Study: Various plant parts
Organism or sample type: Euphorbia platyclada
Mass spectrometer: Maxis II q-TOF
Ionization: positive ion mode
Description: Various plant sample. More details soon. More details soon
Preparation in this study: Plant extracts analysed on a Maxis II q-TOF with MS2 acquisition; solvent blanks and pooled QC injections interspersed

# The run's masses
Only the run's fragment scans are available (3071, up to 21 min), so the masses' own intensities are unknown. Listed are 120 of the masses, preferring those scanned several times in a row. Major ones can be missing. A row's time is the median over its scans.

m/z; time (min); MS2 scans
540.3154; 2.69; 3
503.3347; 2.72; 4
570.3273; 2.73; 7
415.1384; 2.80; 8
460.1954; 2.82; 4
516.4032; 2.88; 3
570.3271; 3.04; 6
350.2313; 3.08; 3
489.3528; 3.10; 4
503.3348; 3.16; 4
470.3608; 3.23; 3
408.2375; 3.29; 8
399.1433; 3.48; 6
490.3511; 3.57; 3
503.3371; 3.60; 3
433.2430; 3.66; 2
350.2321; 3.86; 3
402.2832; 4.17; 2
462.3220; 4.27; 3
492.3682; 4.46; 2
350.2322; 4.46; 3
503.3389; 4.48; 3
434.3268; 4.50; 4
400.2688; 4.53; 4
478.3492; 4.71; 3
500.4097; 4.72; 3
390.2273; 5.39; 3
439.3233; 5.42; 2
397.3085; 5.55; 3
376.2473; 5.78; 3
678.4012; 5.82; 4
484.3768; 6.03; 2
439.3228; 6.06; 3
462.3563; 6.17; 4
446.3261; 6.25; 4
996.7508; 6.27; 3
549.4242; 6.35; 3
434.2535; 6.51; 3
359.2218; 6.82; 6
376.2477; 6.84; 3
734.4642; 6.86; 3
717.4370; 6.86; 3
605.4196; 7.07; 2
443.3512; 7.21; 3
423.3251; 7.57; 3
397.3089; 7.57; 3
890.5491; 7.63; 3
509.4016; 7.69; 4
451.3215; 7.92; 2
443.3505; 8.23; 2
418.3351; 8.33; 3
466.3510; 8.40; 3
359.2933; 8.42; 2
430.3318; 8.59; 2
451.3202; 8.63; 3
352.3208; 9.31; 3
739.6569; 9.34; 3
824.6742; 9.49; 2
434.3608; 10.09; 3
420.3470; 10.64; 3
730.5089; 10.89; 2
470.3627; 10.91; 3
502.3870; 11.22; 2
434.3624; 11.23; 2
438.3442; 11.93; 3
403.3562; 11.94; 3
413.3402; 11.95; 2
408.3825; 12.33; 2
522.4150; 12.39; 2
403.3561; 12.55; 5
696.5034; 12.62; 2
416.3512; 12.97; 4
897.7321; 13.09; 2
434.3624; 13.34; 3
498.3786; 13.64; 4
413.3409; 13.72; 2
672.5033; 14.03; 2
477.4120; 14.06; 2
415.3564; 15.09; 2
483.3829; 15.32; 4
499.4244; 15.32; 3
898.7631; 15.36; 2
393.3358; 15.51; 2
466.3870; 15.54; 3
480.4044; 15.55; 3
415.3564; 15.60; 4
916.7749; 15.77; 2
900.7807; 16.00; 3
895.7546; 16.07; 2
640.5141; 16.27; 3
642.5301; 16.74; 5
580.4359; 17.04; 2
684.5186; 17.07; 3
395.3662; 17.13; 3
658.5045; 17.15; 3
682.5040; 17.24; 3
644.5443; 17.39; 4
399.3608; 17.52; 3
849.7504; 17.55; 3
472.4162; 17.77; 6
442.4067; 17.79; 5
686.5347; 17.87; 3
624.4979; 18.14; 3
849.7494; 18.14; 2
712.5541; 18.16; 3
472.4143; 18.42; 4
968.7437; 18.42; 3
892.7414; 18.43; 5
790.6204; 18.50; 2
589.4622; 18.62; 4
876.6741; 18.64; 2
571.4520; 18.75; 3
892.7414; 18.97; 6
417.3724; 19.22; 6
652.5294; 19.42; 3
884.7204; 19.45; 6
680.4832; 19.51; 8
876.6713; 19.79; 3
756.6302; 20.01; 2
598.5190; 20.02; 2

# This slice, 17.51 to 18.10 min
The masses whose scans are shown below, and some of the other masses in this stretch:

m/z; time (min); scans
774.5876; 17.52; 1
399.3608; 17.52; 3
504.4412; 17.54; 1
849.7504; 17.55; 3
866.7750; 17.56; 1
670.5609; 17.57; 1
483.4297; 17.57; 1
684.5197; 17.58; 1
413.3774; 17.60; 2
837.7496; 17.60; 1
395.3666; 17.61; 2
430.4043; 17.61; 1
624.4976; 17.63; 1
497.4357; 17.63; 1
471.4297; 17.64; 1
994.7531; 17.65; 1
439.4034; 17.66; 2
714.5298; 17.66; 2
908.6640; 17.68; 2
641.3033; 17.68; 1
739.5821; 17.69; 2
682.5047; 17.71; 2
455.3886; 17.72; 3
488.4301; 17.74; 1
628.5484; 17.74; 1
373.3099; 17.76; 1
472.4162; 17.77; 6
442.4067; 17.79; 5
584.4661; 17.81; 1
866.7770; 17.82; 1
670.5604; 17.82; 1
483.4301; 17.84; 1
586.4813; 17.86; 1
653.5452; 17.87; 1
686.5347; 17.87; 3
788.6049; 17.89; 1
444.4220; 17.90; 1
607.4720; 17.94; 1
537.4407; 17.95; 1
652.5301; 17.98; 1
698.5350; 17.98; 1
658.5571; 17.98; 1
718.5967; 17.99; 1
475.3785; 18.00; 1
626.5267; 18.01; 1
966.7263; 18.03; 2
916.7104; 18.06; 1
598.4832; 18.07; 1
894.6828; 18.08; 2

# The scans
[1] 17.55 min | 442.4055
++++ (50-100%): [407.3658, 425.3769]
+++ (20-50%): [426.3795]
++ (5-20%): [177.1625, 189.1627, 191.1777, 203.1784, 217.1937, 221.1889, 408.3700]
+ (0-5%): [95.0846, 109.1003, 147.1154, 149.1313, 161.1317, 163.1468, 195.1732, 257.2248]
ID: The ion is C30H52NO+. A better scan would help confirm this.
Assigned peaks:
- 425.3769 = C30H49O+
- 407.3658 = C30H47+
- 257.2248 = C19H29+
- 221.1889 = C15H25O+
- 195.1732 = C13H23O+
- 163.1468 = C12H19+
- 109.1003 = C8H13+

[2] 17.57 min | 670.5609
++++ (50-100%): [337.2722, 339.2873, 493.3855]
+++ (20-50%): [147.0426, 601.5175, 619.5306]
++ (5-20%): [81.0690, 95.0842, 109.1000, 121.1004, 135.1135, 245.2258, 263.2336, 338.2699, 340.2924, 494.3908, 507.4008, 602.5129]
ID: C39H76NO7+; most likely C39H72O7 as [M+NH4]+. No structure assigned.
Assigned peaks:
- 602.5129 = C38H68NO4+
- 339.2873 = C21H39O3+
- 338.2699 = C20H36NO3+
- 337.2722 = C21H37O3+
- 263.2336 = C18H31O+
- 245.2258 = C18H29+
- 147.0426 = C9H7O2+
- 109.1000 = C8H13+
- 95.0842 = C7H11+
- 81.0690 = C6H9+

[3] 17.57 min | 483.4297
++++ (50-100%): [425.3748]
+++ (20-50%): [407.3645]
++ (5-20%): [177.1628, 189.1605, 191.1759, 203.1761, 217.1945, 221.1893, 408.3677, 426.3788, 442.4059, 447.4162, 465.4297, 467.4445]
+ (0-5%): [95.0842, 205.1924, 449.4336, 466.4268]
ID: Tentative composition C32H55N2O+.
Assigned peaks:
- 442.4059 = C30H52NO+
- 425.3748 = C30H49O+
- 407.3645 = C30H47+
- 221.1893 = C15H25O+

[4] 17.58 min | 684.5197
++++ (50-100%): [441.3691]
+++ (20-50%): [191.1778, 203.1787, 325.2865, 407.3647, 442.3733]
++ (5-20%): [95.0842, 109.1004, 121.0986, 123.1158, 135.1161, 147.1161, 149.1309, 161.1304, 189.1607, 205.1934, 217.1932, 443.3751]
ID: C42H70NO6+; most likely C42H66O6 as [M+NH4]+. No structure assigned.
Assigned peaks:
- 441.3691 = C30H49O2+
- 407.3647 = C30H47+
- 325.2865 = C24H37+
- 147.1161 = C11H15+
- 135.1161 = C10H15+
- 123.1158 = C9H15+
- 109.1004 = C8H13+
- 95.0842 = C7H11+

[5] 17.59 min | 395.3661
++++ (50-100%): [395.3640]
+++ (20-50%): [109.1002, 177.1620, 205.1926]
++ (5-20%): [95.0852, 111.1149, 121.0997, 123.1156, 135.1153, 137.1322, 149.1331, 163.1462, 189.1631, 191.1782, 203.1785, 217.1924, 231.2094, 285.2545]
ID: The ion is C29H47+.
Assigned peaks:
- 395.3640 = C29H47+ precursor
- 285.2545 = C21H33+
- 231.2094 = C17H27+
- 163.1462 = C12H19+
- 135.1153 = C10H15+
- 123.1156 = C9H15+
- 111.1149 = C8H15+
- 109.1002 = C8H13+
- 95.0852 = C7H11+

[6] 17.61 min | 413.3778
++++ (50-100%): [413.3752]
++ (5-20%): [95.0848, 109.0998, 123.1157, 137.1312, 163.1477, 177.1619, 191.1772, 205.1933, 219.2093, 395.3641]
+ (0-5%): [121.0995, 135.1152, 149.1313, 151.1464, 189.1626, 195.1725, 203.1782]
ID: The ion is C29H49O+.
Assigned peaks:
- 413.3752 = C29H49O+ precursor
- 395.3641 = C29H47+
- 219.2093 = C16H27+
- 195.1725 = C13H23O+
- 163.1477 = C12H19+
- 151.1464 = C11H19+
- 135.1152 = C10H15+
- 123.1157 = C9H15+
- 109.0998 = C8H13+
- 95.0848 = C7H11+

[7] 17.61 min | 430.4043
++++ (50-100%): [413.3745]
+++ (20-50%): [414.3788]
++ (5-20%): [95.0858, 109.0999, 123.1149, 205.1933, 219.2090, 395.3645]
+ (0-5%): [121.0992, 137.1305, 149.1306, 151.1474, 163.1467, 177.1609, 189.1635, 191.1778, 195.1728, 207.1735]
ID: Tentative composition C29H52NO+.
Assigned peaks:
- 413.3745 = C29H49O+
- 395.3645 = C29H47+
- 219.2090 = C16H27+
- 123.1149 = C9H15+
- 109.0999 = C8H13+
- 95.0858 = C7H11+

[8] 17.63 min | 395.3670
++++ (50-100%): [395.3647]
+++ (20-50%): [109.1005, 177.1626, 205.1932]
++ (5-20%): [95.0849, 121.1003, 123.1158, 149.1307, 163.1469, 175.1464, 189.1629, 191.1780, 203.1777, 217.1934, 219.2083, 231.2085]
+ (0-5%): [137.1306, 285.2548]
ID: The ion is C29H47+.
Assigned peaks:
- 395.3647 = C29H47+ precursor
- 285.2548 = C21H33+
- 231.2085 = C17H27+
- 219.2083 = C16H27+
- 175.1464 = C13H19+
- 163.1469 = C12H19+
- 123.1158 = C9H15+
- 109.1005 = C8H13+
- 95.0849 = C7H11+

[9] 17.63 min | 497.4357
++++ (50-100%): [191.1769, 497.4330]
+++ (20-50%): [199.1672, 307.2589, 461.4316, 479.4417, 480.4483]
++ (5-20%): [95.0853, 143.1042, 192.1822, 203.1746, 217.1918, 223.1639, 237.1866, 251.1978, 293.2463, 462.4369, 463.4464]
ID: Mass differences fit H2S to 463.4464.

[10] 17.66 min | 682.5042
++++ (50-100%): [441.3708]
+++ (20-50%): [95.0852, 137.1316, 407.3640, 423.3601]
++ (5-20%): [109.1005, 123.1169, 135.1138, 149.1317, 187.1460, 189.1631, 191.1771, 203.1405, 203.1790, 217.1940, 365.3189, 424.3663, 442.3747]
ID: C42H68NO6+; most likely C42H64O6 as [M+NH4]+. No structure assigned.
Assigned peaks:
- 441.3708 = C30H49O2+
- 423.3601 = C30H47O+
- 407.3640 = C30H47+
- 365.3189 = C27H41+
- 203.1405 = C14H19O+
- 187.1460 = C14H19+
- 123.1169 = C9H15+
- 109.1005 = C8H13+
- 95.0852 = C7H11+

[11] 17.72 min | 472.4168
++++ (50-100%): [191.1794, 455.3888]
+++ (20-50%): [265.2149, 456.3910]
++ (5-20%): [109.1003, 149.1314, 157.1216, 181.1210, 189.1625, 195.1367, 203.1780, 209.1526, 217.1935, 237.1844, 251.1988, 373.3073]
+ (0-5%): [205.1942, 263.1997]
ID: Tentative composition C31H54NO2+.
Assigned peaks:
- 455.3888 = C31H51O2+
- 373.3073 = C25H41O2+
- 265.2149 = C17H29O2+
- 263.1997 = C17H27O2+
- 251.1988 = C16H27O2+
- 237.1844 = C15H25O2+
- 209.1526 = C13H21O2+
- 195.1367 = C12H19O2+
- 181.1210 = C11H17O2+
- 157.1216 = C9H17O2+
- 109.1003 = C8H13+

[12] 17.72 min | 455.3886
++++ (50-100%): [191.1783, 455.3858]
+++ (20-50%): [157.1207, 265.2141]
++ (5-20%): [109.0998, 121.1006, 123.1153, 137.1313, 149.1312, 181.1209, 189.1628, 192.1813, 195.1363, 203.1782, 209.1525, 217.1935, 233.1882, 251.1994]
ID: The ion is C31H51O2+.
Assigned peaks:
- 455.3858 = C31H51O2+ precursor
- 265.2141 = C17H29O2+
- 251.1994 = C16H27O2+
- 233.1882 = C16H25O+
- 209.1525 = C13H21O2+
- 195.1363 = C12H19O2+
- 181.1209 = C11H17O2+
- 157.1207 = C9H17O2+
- 123.1153 = C9H15+
- 109.0998 = C8H13+

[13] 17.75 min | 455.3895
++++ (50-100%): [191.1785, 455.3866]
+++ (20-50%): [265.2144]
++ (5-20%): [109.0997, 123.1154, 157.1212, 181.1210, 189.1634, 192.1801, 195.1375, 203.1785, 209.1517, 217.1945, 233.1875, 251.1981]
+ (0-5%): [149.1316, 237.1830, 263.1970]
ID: The ion is C31H51O2+.
Assigned peaks:
- 455.3866 = C31H51O2+ precursor
- 265.2144 = C17H29O2+
- 263.1970 = C17H27O2+
- 251.1981 = C16H27O2+
- 237.1830 = C15H25O2+
- 233.1875 = C16H25O+
- 209.1517 = C13H21O2+
- 195.1375 = C12H19O2+
- 181.1210 = C11H17O2+
- 157.1212 = C9H17O2+
- 123.1154 = C9H15+
- 109.0997 = C8H13+

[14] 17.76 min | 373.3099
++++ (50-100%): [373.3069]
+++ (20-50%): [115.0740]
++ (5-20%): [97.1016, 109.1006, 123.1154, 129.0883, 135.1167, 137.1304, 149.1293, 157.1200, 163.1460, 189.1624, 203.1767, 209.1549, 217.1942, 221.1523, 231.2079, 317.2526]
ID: Tentative composition C25H41O2+.
Assigned peaks:
- 373.3069 = C25H41O2+ precursor
- 231.2079 = C17H27+
- 221.1523 = C14H21O2+
- 209.1549 = C13H21O2+
- 163.1460 = C12H19+
- 135.1167 = C10H15+
- 123.1154 = C9H15+
- 115.0740 = C6H11O2+
- 109.1006 = C8H13+
- 97.1016 = C7H13+

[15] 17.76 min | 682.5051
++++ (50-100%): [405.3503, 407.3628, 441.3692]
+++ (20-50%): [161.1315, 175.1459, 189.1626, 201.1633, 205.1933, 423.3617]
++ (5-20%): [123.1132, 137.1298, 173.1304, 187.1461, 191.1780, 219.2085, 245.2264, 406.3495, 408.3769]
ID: Tentative composition C42H68NO6+.
Assigned peaks:
- 441.3692 = C30H49O2+
- 423.3617 = C30H47O+
- 407.3628 = C30H47+
- 405.3503 = C30H45+
- 245.2264 = C18H29+
- 219.2085 = C16H27+
- 201.1633 = C15H21+
- 187.1461 = C14H19+
- 175.1459 = C13H19+
- 173.1304 = C13H17+

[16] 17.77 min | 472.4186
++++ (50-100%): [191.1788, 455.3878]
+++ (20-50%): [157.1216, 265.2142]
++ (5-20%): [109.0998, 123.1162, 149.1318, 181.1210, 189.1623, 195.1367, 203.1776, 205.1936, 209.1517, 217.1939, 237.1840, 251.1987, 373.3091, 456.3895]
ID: Tentative composition C31H54NO2+.
Assigned peaks:
- 455.3878 = C31H51O2+
- 373.3091 = C25H41O2+
- 265.2142 = C17H29O2+
- 251.1987 = C16H27O2+
- 237.1840 = C15H25O2+
- 209.1517 = C13H21O2+
- 195.1367 = C12H19O2+
- 181.1210 = C11H17O2+
- 157.1216 = C9H17O2+
- 123.1162 = C9H15+
- 109.0998 = C8H13+

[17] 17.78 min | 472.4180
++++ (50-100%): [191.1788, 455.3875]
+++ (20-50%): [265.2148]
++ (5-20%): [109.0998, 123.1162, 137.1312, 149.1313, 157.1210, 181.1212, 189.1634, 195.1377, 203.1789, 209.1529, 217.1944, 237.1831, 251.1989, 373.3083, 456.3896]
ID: Tentative composition C31H54NO2+.
Assigned peaks:
- 455.3875 = C31H51O2+
- 373.3083 = C25H41O2+
- 265.2148 = C17H29O2+
- 251.1989 = C16H27O2+
- 237.1831 = C15H25O2+
- 209.1529 = C13H21O2+
- 195.1377 = C12H19O2+
- 181.1212 = C11H17O2+
- 157.1210 = C9H17O2+
- 123.1162 = C9H15+
- 109.0998 = C8H13+

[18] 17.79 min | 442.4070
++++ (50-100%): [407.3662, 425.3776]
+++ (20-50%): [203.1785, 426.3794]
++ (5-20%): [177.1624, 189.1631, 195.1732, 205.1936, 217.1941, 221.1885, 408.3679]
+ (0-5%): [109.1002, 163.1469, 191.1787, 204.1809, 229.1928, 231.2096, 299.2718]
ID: Candidate ion formulas, none certain: C30H52NO+, score 0.66; C27H56NOS+, score 0.24. Top candidate: [M+H]+ of C30H51NO. If C30H52NO+: peaks explained: 425.3776 C30H49O+, 407.3662 C30H47+, 229.1928 C17H25+, 221.1885 C15H25O+, 195.1732 C13H23O+. Mass differences fit NH3 to 425.3776, H2O + NH3 to 407.3662.

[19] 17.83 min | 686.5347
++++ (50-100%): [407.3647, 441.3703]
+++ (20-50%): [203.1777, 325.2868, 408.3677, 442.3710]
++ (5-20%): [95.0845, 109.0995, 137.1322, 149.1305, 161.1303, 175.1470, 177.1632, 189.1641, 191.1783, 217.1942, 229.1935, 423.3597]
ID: Candidate ion formulas, none certain: C42H72NO6+, score 0.32.

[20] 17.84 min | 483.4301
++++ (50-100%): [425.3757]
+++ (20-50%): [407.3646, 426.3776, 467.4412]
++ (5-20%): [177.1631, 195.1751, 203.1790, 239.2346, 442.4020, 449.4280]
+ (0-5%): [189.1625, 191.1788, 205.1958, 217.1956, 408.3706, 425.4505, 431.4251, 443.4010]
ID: Tentative composition C32H55N2O+.
Assigned peaks:
- 442.4020 = C30H52NO+
- 425.3757 = C30H49O+
- 407.3646 = C30H47+
- 239.2346 = C16H31O+
- 195.1751 = C13H23O+

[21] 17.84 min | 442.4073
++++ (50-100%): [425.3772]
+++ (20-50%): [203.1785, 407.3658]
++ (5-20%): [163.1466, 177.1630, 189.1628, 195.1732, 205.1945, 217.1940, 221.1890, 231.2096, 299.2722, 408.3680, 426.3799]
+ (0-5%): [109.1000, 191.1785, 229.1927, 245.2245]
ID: Candidate ion formulas, none certain: C30H52NO+, score 0.80. Top candidate: [M+H]+ of C30H51NO. If C30H52NO+: fragment formulas: 425.3772 C30H49O+, 407.3658 C30H47+, 299.2722 C22H35+, 245.2245 C18H29+, 231.2096 C17H27+, 221.1890 C15H25O+, 195.1732 C13H23O+, 163.1466 C12H19+. Mass differences fit NH3 to 425.3772.

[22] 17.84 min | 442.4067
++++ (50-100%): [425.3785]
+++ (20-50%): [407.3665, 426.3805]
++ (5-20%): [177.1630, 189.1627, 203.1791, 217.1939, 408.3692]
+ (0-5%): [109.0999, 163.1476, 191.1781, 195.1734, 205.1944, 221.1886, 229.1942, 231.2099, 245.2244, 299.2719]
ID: Candidate ion formulas, none certain: C30H52NO+, score 0.81. Top candidate: [M+H]+ of C30H51NO. If C30H52NO+: assigned ions: 425.3785 C30H49O+, 407.3665 C30H47+, 299.2719 C22H35+, 231.2099 C17H27+, 221.1886 C15H25O+, 163.1476 C12H19+. Mass differences fit NH3 to 425.3785, H2O + NH3 to 407.3665.

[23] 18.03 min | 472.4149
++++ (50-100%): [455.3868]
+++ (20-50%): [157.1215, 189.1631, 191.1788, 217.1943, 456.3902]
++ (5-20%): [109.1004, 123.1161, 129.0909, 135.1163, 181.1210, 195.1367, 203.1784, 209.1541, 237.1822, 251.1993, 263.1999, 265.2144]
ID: Tentative composition C31H54NO2+.
Assigned peaks:
- 455.3868 = C31H51O2+
- 265.2144 = C17H29O2+
- 263.1999 = C17H27O2+
- 251.1993 = C16H27O2+
- 237.1822 = C15H25O2+
- 209.1541 = C13H21O2+
- 195.1367 = C12H19O2+
- 181.1210 = C11H17O2+
- 157.1215 = C9H17O2+
- 135.1163 = C10H15+
- 129.0909 = C7H13O2+
- 123.1161 = C9H15+
- 109.1004 = C8H13+

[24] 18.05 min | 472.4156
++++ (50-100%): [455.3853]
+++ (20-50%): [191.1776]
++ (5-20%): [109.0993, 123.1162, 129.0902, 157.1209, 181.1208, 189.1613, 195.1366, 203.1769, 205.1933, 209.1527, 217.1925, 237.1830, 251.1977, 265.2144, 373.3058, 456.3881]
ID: Tentative composition C31H54NO2+.
Assigned peaks:
- 455.3853 = C31H51O2+
- 373.3058 = C25H41O2+
- 265.2144 = C17H29O2+
- 251.1977 = C16H27O2+
- 237.1830 = C15H25O2+
- 209.1527 = C13H21O2+
- 195.1366 = C12H19O2+
- 181.1208 = C11H17O2+
- 157.1209 = C9H17O2+
- 129.0902 = C7H13O2+
- 123.1162 = C9H15+
- 109.0993 = C8H13+

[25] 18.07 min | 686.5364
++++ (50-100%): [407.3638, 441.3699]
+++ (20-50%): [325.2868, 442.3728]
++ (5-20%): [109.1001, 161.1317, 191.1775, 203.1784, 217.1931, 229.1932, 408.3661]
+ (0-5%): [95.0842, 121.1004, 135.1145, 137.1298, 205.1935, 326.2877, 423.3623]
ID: Tentative composition C42H72NO6+. Another ion of the same compound would help confirm this.
Assigned peaks:
- 441.3699 = C30H49O2+
- 407.3638 = C30H47+
- 325.2868 = C24H37+
- 229.1932 = C17H25+
- 109.1001 = C8H13+

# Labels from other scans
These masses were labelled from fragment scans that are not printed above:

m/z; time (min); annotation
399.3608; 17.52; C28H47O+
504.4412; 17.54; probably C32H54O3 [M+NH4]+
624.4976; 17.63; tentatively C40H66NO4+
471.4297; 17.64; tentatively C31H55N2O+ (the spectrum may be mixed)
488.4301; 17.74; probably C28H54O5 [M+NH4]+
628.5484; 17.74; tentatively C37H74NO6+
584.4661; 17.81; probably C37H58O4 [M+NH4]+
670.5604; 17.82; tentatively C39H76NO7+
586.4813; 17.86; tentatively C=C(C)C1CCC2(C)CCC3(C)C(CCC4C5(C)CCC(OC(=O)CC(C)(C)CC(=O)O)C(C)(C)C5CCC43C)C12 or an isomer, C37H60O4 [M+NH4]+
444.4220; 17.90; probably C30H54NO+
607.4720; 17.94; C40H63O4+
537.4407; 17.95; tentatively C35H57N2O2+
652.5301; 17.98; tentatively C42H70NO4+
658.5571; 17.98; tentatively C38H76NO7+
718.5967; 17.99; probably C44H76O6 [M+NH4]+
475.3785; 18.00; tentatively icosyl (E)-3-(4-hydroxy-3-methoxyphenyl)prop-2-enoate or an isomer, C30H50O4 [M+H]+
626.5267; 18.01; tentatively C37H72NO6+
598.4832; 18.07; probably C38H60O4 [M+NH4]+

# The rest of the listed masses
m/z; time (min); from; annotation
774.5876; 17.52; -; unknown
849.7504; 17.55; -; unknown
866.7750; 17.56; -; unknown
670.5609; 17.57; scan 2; probably C39H72O7 [M+NH4]+
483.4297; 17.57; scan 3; tentatively C32H55N2O+
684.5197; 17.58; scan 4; probably C42H66O6 [M+NH4]+
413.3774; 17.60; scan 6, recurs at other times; C29H49O+ (perhaps background, or a peak's tail)
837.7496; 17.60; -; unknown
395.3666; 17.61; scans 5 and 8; C29H47+
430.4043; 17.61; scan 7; tentatively C29H52NO+
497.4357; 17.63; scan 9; unknown
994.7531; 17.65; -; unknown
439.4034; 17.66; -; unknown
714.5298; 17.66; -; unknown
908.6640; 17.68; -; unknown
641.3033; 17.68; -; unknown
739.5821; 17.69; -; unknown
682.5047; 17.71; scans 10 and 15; probably C42H64O6 [M+NH4]+
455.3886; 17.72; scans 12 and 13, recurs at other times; C31H51O2+ (perhaps background, or a peak's tail)
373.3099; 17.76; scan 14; tentatively C25H41O2+
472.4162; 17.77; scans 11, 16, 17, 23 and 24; tentatively C31H54NO2+
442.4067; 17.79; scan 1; probably C30H52NO+
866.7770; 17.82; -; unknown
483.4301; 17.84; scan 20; tentatively C32H55N2O+
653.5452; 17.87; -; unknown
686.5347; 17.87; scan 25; tentatively C42H72NO6+
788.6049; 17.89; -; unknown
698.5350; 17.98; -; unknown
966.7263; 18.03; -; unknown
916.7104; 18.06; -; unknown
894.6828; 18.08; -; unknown